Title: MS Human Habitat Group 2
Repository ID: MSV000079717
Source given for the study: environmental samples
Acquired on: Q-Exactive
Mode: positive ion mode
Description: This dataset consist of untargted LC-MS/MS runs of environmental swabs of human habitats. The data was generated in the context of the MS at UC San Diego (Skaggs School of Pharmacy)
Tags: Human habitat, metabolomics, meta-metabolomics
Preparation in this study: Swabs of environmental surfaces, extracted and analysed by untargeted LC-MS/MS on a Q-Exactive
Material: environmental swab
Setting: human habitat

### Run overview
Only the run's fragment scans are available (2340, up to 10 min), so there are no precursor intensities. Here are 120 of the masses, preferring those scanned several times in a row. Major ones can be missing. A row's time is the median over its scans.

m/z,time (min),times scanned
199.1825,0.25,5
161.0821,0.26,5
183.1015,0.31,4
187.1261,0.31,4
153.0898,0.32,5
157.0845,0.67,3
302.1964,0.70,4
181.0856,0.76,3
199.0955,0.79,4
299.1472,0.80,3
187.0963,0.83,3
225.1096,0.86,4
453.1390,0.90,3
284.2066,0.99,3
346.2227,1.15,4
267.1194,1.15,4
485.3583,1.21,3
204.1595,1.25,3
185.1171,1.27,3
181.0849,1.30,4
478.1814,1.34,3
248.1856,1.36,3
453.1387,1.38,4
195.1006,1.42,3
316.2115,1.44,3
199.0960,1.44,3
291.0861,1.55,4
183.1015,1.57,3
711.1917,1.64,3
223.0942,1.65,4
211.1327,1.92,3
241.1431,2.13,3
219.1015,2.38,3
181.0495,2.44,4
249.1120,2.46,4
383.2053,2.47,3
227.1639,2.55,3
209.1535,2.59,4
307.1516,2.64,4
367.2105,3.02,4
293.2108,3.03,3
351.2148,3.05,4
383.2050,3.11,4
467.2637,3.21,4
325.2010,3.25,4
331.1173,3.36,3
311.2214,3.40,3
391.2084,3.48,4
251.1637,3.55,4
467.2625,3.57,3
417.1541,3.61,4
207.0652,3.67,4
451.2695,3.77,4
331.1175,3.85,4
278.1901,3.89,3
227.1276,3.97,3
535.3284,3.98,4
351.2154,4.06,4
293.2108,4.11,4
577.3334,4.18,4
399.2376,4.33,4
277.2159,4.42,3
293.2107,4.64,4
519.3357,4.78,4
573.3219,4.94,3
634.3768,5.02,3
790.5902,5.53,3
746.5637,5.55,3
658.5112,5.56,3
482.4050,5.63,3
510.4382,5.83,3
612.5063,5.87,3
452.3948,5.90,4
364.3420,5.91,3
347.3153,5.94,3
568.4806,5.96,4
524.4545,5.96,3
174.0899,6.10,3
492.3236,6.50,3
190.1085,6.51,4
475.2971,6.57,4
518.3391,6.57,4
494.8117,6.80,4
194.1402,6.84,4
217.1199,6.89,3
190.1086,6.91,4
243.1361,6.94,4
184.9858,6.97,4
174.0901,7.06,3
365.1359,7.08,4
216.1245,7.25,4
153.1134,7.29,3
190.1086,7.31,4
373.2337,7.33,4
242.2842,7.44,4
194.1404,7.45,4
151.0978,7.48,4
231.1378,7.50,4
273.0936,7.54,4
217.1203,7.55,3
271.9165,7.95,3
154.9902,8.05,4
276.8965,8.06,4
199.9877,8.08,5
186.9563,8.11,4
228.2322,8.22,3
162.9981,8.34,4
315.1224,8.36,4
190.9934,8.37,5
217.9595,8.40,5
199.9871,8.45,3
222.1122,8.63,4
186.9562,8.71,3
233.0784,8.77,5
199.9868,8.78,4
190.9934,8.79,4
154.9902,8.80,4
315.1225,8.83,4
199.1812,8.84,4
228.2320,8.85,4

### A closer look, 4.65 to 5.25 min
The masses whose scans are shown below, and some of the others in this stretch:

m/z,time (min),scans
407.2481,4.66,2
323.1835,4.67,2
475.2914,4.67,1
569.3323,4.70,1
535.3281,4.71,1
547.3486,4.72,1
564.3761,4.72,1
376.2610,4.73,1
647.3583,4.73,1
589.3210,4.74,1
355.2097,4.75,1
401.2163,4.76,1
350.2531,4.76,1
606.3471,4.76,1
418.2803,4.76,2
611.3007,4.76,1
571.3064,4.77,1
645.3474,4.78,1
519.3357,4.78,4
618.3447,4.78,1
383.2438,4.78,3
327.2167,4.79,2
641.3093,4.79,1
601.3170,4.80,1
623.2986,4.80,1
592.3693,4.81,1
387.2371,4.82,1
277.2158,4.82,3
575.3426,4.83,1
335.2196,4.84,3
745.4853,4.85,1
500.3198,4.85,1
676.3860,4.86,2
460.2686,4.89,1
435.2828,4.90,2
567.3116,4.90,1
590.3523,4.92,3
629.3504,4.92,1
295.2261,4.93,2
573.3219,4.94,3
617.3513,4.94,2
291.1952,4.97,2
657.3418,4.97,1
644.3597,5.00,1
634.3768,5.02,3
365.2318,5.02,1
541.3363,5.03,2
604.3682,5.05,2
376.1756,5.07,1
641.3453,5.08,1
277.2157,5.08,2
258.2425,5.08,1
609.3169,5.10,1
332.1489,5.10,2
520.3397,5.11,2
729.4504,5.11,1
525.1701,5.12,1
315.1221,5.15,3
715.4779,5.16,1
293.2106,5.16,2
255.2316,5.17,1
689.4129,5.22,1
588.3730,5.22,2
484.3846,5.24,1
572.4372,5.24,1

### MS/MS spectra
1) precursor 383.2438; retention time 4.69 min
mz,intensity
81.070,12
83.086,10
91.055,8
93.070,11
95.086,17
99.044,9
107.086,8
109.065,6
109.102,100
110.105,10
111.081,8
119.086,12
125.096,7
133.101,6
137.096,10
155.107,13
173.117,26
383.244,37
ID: Tentative composition C21H35O6+.
Fragment ions: 81.070 C6H9+; 83.086 C6H11+; 91.055 C7H7+; 93.070 C7H9+; 95.086 C7H11+; 99.044 C5H7O2+; 107.086 C8H11+; 109.065 C7H9O+; 109.102 C8H13+; 111.081 C7H11O+; 119.086 C9H11+; 133.101 C10H13+; 137.096 C9H13O+; 155.107 C9H15O2+; 173.117 C9H17O3+; 383.244 C21H35O6+ precursor

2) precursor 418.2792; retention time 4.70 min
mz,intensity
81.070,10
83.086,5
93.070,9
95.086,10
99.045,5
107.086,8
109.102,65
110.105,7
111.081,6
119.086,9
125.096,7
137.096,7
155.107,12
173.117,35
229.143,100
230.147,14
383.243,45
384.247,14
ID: Tentative composition C21H40NO7+.
Fragment ions: 81.070 C6H9+; 83.086 C6H11+; 93.070 C7H9+; 95.086 C7H11+; 99.045 C5H7O2+; 107.086 C8H11+; 109.102 C8H13+; 111.081 C7H11O+; 119.086 C9H11+; 137.096 C9H13O+; 155.107 C9H15O2+; 173.117 C9H17O3+; 229.143 C12H21O4+; 383.243 C21H35O6+ loss of H2O + NH3

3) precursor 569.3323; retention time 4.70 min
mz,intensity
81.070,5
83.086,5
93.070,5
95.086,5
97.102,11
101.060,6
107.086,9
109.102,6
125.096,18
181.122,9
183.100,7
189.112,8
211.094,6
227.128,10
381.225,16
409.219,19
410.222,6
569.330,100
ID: Likely formula C28H50O10 ([M+Na]+, ion C28H50NaO10+). This ion alone may not settle the call.
Fragment ions: 81.070 C6H9+; 83.086 C6H11+; 93.070 C7H9+; 95.086 C7H11+; 97.102 C7H13+; 101.060 C5H9O2+; 107.086 C8H11+; 109.102 C8H13+; 181.122 C11H17O2+; 183.100 C8H16NaO3+; 189.112 C9H17O4+; 211.094 C9H16NaO4+; 227.128 C12H19O4+; 381.225 C19H34NaO6+; 409.219 C20H34NaO7+; 569.330 C28H50NaO10+ precursor

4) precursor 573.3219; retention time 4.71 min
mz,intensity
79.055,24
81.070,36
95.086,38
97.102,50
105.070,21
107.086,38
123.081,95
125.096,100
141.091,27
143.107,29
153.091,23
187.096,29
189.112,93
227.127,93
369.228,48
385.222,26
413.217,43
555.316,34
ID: Small ions: 143.107 C8H15O2+, 107.086 C8H11+, 105.070 C8H9+, 97.102 C7H13+, 95.086 C7H11+, 81.070 C6H9+, 79.055 C6H7+.

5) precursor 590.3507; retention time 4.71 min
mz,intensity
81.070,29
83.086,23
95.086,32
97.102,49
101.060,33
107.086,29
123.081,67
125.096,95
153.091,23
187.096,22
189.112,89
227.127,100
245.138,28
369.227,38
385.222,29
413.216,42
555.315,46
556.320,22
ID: Tentative composition C29H52NO11+.
Fragment ions: 81.070 C6H9+; 83.086 C6H11+; 95.086 C7H11+; 97.102 C7H13+; 101.060 C5H9O2+; 107.086 C8H11+; 153.091 C9H13O2+; 187.096 C9H15O4+; 189.112 C9H17O4+; 227.127 C12H19O4+; 245.138 C12H21O5+; 369.227 C20H33O6+; 385.222 C20H33O7+; 413.216 C21H33O8+; 555.315 C29H47O10+ loss of H2O + NH3

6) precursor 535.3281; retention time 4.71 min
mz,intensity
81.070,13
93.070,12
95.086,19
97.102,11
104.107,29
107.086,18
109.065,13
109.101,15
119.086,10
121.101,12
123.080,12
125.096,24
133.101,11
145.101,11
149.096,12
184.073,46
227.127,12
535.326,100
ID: Small ions: 145.101 C11H13+, 133.101 C10H13+, 121.101 C9H13+, 119.086 C9H11+, 109.101 C8H13+, 109.065 C7H9O+, 107.086 C8H11+, 104.107 C5H14NO+, 97.102 C7H13+, 95.086 C7H11+, 93.070 C7H9+, 81.070 C6H9+. Often a marker: 104.107 (choline); isomers are possible.

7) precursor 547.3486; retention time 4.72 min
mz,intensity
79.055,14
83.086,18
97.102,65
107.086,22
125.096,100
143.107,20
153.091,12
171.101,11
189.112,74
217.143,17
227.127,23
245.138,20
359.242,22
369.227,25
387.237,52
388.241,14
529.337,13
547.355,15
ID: Elutes with scan 3, and the two masses fit one molecule, C28H50O10, as [M+Na]+ there and [M+H]+ here. So this ion is probably C28H51O10+.
Fragment ions: 79.055 C6H7+; 83.086 C6H11+; 97.102 C7H13+; 107.086 C8H11+; 143.107 C8H15O2+; 153.091 C9H13O2+; 171.101 C9H15O3+; 189.112 C9H17O4+; 217.143 C11H21O4+; 227.127 C12H19O4+; 245.138 C12H21O5+; 359.242 C19H35O6+; 369.227 C20H33O6+; 387.237 C20H35O7+; 529.337 C28H49O9+ loss of H2O; 547.355 C28H51O10+ precursor

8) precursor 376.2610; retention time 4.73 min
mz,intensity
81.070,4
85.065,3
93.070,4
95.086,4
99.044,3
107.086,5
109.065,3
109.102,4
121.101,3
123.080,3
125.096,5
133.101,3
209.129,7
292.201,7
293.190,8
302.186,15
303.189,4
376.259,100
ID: Tentatively CC(C)(C)C(=O)Nc1cc(NC(=O)C(C)(C)C)cc(NC(=O)C(C)(C)C)c1 (C21H33N3O3, [M+H]+). A better scan would help confirm this.
Candidates for C21H33N3O3 [M+H]+, with the chance of each: CC(C)(C)C(=O)Nc1cc(NC(=O)C(C)(C)C)cc(NC(=O)C(C)(C)C)c1 (55%); N-[3,5-bis(2-methylbutanoylamino)phenyl]-2-methylbutanamide, CCC(C)C(=O)Nc1cc(NC(=O)C(C)CC)cc(NC(=O)C(C)CC)c1 (3%); none of these (42%)
Fragment ions: 81.070 C6H9+; 85.065 C5H9O+; 93.070 C7H9+; 95.086 C7H11+; 99.044 C5H7O2+; 107.086 C8H11+; 109.065 C7H9O+; 109.102 C8H13+; 121.101 C9H13+; 133.101 C10H13+; 209.129 C11H17N2O2+; 292.201 C16H26N3O2+ loss of C5H8O; 302.186 C17H24N3O2+ loss of C4H10O; 376.259 C21H34N3O3+ precursor

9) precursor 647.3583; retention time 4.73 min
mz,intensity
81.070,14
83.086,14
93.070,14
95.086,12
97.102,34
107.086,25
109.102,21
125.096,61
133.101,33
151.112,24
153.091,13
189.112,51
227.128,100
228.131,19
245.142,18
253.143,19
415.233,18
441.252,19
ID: Small ions: 151.112 C10H15O+, 133.101 C10H13+, 109.102 C8H13+, 107.086 C8H11+, 97.102 C7H13+, 95.086 C7H11+, 93.070 C7H9+, 83.086 C6H11+, 81.070 C6H9+.

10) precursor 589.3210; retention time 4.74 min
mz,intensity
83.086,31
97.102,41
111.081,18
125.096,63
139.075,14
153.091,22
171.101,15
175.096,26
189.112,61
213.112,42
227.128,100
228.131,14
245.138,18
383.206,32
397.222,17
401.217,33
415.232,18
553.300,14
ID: Tentative composition C29H49O12+.
Fragment ions: 83.086 C6H11+; 97.102 C7H13+; 111.081 C7H11O+; 139.075 C8H11O2+; 153.091 C9H13O2+; 171.101 C9H15O3+; 175.096 C8H15O4+; 189.112 C9H17O4+; 213.112 C11H17O4+; 227.128 C12H19O4+; 245.138 C12H21O5+; 383.206 C20H31O7+; 397.222 C21H33O7+; 401.217 C20H33O8+; 415.232 C21H35O8+; 553.300 C29H45O10+ loss of 2 H2O

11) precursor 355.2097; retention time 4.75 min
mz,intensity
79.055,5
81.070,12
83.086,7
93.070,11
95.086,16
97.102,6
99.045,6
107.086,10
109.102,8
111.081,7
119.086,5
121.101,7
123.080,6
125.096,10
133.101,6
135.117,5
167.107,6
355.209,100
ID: Tentatively 9-[2-(2-butoxyethoxy)ethoxy]-9-oxononanoic acid, CCCCOCCOCCOC(=O)CCCCCCCC(=O)O (C17H32O6, [M+Na]+). Class: Fatty Acyls. This ion alone may not settle the call.
Fragment ions: 79.055 C6H7+; 81.070 C6H9+; 83.086 C6H11+; 93.070 C7H9+; 95.086 C7H11+; 97.102 C7H13+; 107.086 C8H11+; 109.102 C8H13+; 111.081 C7H11O+; 119.086 C9H11+; 121.101 C9H13+; 133.101 C10H13+; 135.117 C10H15+; 167.107 C10H15O2+; 355.209 C17H32NaO6+ precursor

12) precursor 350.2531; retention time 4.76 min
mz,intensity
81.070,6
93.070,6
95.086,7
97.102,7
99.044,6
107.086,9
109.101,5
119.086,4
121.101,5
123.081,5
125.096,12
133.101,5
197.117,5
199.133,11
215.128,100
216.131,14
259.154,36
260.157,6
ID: Appears at about the same time as scan 11, and the two masses fit one molecule, C17H32O6, as [M+Na]+ there and [M+NH4]+ here. So this ion is probably C17H36NO6+.

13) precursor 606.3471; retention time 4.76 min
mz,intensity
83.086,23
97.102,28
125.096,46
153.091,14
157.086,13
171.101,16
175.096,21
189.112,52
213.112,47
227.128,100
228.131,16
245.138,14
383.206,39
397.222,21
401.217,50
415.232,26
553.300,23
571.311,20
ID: Tentative composition C29H52NO12+.
Fragment ions: 83.086 C6H11+; 97.102 C7H13+; 153.091 C9H13O2+; 157.086 C8H13O3+; 171.101 C9H15O3+; 175.096 C8H15O4+; 189.112 C9H17O4+; 213.112 C11H17O4+; 227.128 C12H19O4+; 245.138 C12H21O5+; 383.206 C20H31O7+; 397.222 C21H33O7+; 401.217 C20H33O8+; 415.232 C21H35O8+; 553.300 C29H45O10+ loss of 2 H2O + NH3; 571.311 C29H47O11+ loss of H2O + NH3

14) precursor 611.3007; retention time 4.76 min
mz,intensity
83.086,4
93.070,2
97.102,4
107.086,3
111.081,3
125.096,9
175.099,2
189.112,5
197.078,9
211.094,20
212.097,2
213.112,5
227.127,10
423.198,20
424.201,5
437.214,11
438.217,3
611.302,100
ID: Tentative composition C29H48NaO12+.
Fragment ions: 83.086 C6H11+; 93.070 C7H9+; 97.102 C7H13+; 107.086 C8H11+; 111.081 C7H11O+; 189.112 C9H17O4+; 197.078 C8H14NaO4+; 211.094 C9H16NaO4+; 213.112 C11H17O4+; 227.127 C12H19O4+; 423.198 C20H32NaO8+; 437.214 C21H34NaO8+; 611.302 C29H48NaO12+ precursor

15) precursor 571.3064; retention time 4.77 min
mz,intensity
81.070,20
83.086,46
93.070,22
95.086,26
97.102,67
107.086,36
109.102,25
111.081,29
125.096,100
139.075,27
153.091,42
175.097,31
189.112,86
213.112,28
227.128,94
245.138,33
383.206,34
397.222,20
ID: Small ions: 111.081 C7H11O+, 109.102 C8H13+, 107.086 C8H11+, 97.102 C7H13+, 95.086 C7H11+, 93.070 C7H9+, 83.086 C6H11+, 81.070 C6H9+. Tentative formulas, best first: C27H48NaO11+ 0.12.

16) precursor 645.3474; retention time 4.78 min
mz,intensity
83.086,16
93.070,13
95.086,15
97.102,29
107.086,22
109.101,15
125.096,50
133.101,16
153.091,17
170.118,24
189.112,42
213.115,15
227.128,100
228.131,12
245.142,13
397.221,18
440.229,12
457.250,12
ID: Small ions: 133.101 C10H13+, 109.101 C8H13+, 107.086 C8H11+, 97.102 C7H13+, 95.086 C7H11+, 93.070 C7H9+, 83.086 C6H11+.

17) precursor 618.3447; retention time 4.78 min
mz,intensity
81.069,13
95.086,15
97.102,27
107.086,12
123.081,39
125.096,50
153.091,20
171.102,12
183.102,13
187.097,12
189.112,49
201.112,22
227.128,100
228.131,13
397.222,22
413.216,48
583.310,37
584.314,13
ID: Precursor loses H2O + NH3 to 583.310. Small ions: 107.086 C8H11+, 97.102 C7H13+, 95.086 C7H11+, 81.069 C6H9+.

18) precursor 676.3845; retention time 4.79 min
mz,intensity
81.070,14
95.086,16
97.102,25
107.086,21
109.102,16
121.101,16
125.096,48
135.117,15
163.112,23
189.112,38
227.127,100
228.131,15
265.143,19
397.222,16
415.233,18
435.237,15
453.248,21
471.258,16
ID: Small ions: 163.112 C11H15O+, 135.117 C10H15+, 121.101 C9H13+, 109.102 C8H13+, 107.086 C8H11+, 97.102 C7H13+, 95.086 C7H11+, 81.070 C6H9+. Tentative formulas, best first: C40H54NO8+ 0.40.

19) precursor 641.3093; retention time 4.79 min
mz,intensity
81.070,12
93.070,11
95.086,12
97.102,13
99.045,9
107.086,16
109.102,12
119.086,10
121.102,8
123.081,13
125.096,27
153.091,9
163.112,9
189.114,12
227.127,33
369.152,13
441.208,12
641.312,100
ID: Small ions: 163.112 C11H15O+, 121.102 C9H13+, 119.086 C9H11+, 109.102 C8H13+, 107.086 C8H11+, 99.045 C5H7O2+, 97.102 C7H13+, 95.086 C7H11+, 93.070 C7H9+, 81.070 C6H9+.

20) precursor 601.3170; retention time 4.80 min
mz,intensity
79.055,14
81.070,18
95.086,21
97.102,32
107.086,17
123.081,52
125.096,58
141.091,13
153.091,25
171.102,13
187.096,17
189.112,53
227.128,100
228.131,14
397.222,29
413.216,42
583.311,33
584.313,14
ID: Small ions: 171.102 C9H15O3+, 107.086 C8H11+, 97.102 C7H13+, 95.086 C7H11+, 81.070 C6H9+, 79.055 C6H7+.

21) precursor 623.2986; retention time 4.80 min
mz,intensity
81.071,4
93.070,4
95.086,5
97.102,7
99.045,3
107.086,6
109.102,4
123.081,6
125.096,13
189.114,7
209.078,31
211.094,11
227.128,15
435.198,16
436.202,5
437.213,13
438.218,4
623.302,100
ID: Small ions: 109.102 C8H13+, 107.086 C8H11+, 99.045 C5H7O2+, 97.102 C7H13+, 95.086 C7H11+, 93.070 C7H9+, 81.071 C6H9+.

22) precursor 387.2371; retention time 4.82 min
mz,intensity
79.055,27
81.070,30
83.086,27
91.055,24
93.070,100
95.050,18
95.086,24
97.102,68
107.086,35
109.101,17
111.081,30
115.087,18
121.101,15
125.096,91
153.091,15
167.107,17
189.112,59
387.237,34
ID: Tentative composition C20H35O7+.
Fragment ions: 79.055 C6H7+; 81.070 C6H9+; 83.086 C6H11+; 91.055 C7H7+; 93.070 C7H9+; 95.050 C6H7O+; 95.086 C7H11+; 97.102 C7H13+; 107.086 C8H11+; 109.101 C8H13+; 111.081 C7H11O+; 121.101 C9H13+; 153.091 C9H13O2+; 167.107 C10H15O2+; 189.112 C9H17O4+; 387.237 C20H35O7+ precursor

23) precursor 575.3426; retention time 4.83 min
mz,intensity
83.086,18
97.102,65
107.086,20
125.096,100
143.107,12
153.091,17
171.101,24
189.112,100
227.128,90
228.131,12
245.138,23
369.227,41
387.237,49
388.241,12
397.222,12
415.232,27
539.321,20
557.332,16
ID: Tentative composition C29H51O11+.
Fragment ions: 83.086 C6H11+; 97.102 C7H13+; 107.086 C8H11+; 143.107 C8H15O2+; 153.091 C9H13O2+; 171.101 C9H15O3+; 189.112 C9H17O4+; 227.128 C12H19O4+; 245.138 C12H21O5+; 369.227 C20H33O6+; 387.237 C20H35O7+; 397.222 C21H33O7+; 415.232 C21H35O8+; 539.321 C29H47O9+ loss of 2 H2O; 557.332 C29H49O10+ loss of H2O

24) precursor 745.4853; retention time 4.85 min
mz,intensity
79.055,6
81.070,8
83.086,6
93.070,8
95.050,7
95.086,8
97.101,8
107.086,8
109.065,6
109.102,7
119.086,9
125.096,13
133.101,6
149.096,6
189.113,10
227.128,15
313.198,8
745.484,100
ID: Small ions: 149.096 C10H13O+, 133.101 C10H13+, 119.086 C9H11+, 109.102 C8H13+, 109.065 C7H9O+, 107.086 C8H11+, 97.101 C7H13+, 95.086 C7H11+, 95.050 C6H7O+, 93.070 C7H9+, 83.086 C6H11+, 81.070 C6H9+, 79.055 C6H7+. Tentative formulas, best first: C41H70NaO10+ 0.11; C43H69O10+ 0.09.

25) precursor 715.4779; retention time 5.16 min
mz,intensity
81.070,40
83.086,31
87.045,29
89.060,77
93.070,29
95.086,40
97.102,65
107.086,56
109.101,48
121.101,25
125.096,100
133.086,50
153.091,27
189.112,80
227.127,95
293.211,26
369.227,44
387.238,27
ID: Tentative composition C42H67O9+.
Fragment ions: 81.070 C6H9+; 83.086 C6H11+; 87.045 C4H7O2+; 93.070 C7H9+; 95.086 C7H11+; 97.102 C7H13+; 107.086 C8H11+; 109.101 C8H13+; 121.101 C9H13+; 153.091 C9H13O2+; 189.112 C9H17O4+; 227.127 C12H19O4+; 293.211 C18H29O3+; 369.227 C20H33O6+; 387.238 C20H35O7+

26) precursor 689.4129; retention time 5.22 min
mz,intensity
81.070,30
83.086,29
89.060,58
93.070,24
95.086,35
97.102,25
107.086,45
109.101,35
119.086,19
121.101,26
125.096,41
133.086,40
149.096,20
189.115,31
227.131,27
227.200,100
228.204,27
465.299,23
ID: Small ions: 149.096 C10H13O+, 133.086 C6H13O3+, 121.101 C9H13+, 119.086 C9H11+, 109.101 C8H13+, 107.086 C8H11+, 97.102 C7H13+, 95.086 C7H11+, 93.070 C7H9+, 89.060 C4H9O2+, 83.086 C6H11+, 81.070 C6H9+. Often a marker: 133.086 (polyethylene glycol unit), 89.060 (polyethylene glycol unit); isomers are possible.

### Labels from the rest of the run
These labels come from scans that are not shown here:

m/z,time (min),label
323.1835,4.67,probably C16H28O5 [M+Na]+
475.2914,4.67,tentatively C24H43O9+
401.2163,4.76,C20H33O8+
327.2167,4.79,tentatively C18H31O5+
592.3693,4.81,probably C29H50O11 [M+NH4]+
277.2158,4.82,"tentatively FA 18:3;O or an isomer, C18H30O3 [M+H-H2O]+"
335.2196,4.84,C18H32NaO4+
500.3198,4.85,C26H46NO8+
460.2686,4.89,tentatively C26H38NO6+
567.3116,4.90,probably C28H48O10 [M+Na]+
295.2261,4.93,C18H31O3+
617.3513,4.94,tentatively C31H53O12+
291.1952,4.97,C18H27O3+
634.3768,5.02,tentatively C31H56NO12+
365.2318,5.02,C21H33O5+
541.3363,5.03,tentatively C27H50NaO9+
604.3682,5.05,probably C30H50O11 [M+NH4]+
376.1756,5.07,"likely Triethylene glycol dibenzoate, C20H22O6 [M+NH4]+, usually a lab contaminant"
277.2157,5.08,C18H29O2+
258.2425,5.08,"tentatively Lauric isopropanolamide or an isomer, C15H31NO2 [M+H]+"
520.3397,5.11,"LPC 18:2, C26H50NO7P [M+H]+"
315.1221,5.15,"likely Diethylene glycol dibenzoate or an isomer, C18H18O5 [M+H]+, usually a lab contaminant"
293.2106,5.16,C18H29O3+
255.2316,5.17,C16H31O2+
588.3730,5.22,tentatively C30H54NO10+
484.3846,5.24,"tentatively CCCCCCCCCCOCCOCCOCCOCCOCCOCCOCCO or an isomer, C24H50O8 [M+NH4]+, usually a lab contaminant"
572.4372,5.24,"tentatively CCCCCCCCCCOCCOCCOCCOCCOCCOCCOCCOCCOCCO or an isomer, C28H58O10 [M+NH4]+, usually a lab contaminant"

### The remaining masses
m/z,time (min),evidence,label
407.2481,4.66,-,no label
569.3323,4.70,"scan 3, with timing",probably [M+Na]+ of the molecule that gives 547.3486 (C28H50O10)
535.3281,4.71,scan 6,no label
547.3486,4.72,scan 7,probably C28H50O10 [M+H]+
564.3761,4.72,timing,probably [M+NH4]+ of the molecule that gives 547.3486 (C28H50O10)
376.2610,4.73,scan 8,"tentatively CC(C)(C)C(=O)Nc1cc(NC(=O)C(C)(C)C)cc(NC(=O)C(C)(C)C)c1, C21H33N3O3 [M+H]+, usually a lab contaminant"
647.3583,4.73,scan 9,no label
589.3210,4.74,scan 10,tentatively C29H49O12+
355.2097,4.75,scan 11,"tentatively 9-[2-(2-butoxyethoxy)ethoxy]-9-oxononanoic acid, C17H32O6 [M+Na]+, usually a lab contaminant"
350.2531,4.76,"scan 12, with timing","probably [M+NH4]+ of the molecule that gives 355.2097 (C17H32O6), usually a lab contaminant"
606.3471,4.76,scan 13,tentatively C29H52NO12+
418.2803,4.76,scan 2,tentatively C21H40NO7+
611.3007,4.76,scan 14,tentatively C29H48NaO12+
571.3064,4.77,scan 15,no label
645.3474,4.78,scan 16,no label
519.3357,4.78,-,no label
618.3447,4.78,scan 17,no label
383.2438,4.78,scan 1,tentatively C21H35O6+
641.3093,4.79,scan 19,no label
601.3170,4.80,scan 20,no label
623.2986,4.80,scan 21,no label
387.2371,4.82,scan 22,tentatively C20H35O7+
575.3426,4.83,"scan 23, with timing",probably [M+H]+ of the molecule that gives 592.3693 (C29H50O11)
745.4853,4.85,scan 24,no label
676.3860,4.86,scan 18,no label
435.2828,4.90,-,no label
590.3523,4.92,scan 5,tentatively C29H52NO11+
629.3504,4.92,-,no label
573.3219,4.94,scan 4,no label
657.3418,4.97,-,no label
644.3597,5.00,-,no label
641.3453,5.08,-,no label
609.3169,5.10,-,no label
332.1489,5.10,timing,"probably [M+NH4]+ of the molecule that gives 315.1221 (likely Diethylene glycol dibenzoate or an isomer), usually a lab contaminant"
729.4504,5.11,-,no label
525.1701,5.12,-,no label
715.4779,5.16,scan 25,tentatively C42H67O9+
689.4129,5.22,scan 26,no label

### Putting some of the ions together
- At 4.72 min, 3 masses probably come from one molecule, C28H50O10: 547.3486 [M+H]+, 569.3323 [M+Na]+ and 564.3761 [M+NH4]+.
- At 4.75 min, 2 masses probably come from one molecule, tentatively 9-[2-(2-butoxyethoxy)ethoxy]-9-oxononanoic acid (C17H32O6), usually a lab contaminant: 355.2097 [M+Na]+ and 350.2531 [M+NH4]+.
- At 4.81 min, 2 masses probably come from one molecule, C29H50O11: 592.3693 [M+NH4]+ and 575.3426 [M+H]+.
- At 5.15 min, 2 masses probably come from one molecule, likely Diethylene glycol dibenzoate or an isomer (C18H18O5), usually a lab contaminant: 315.1221 [M+H]+ and 332.1489 [M+NH4]+.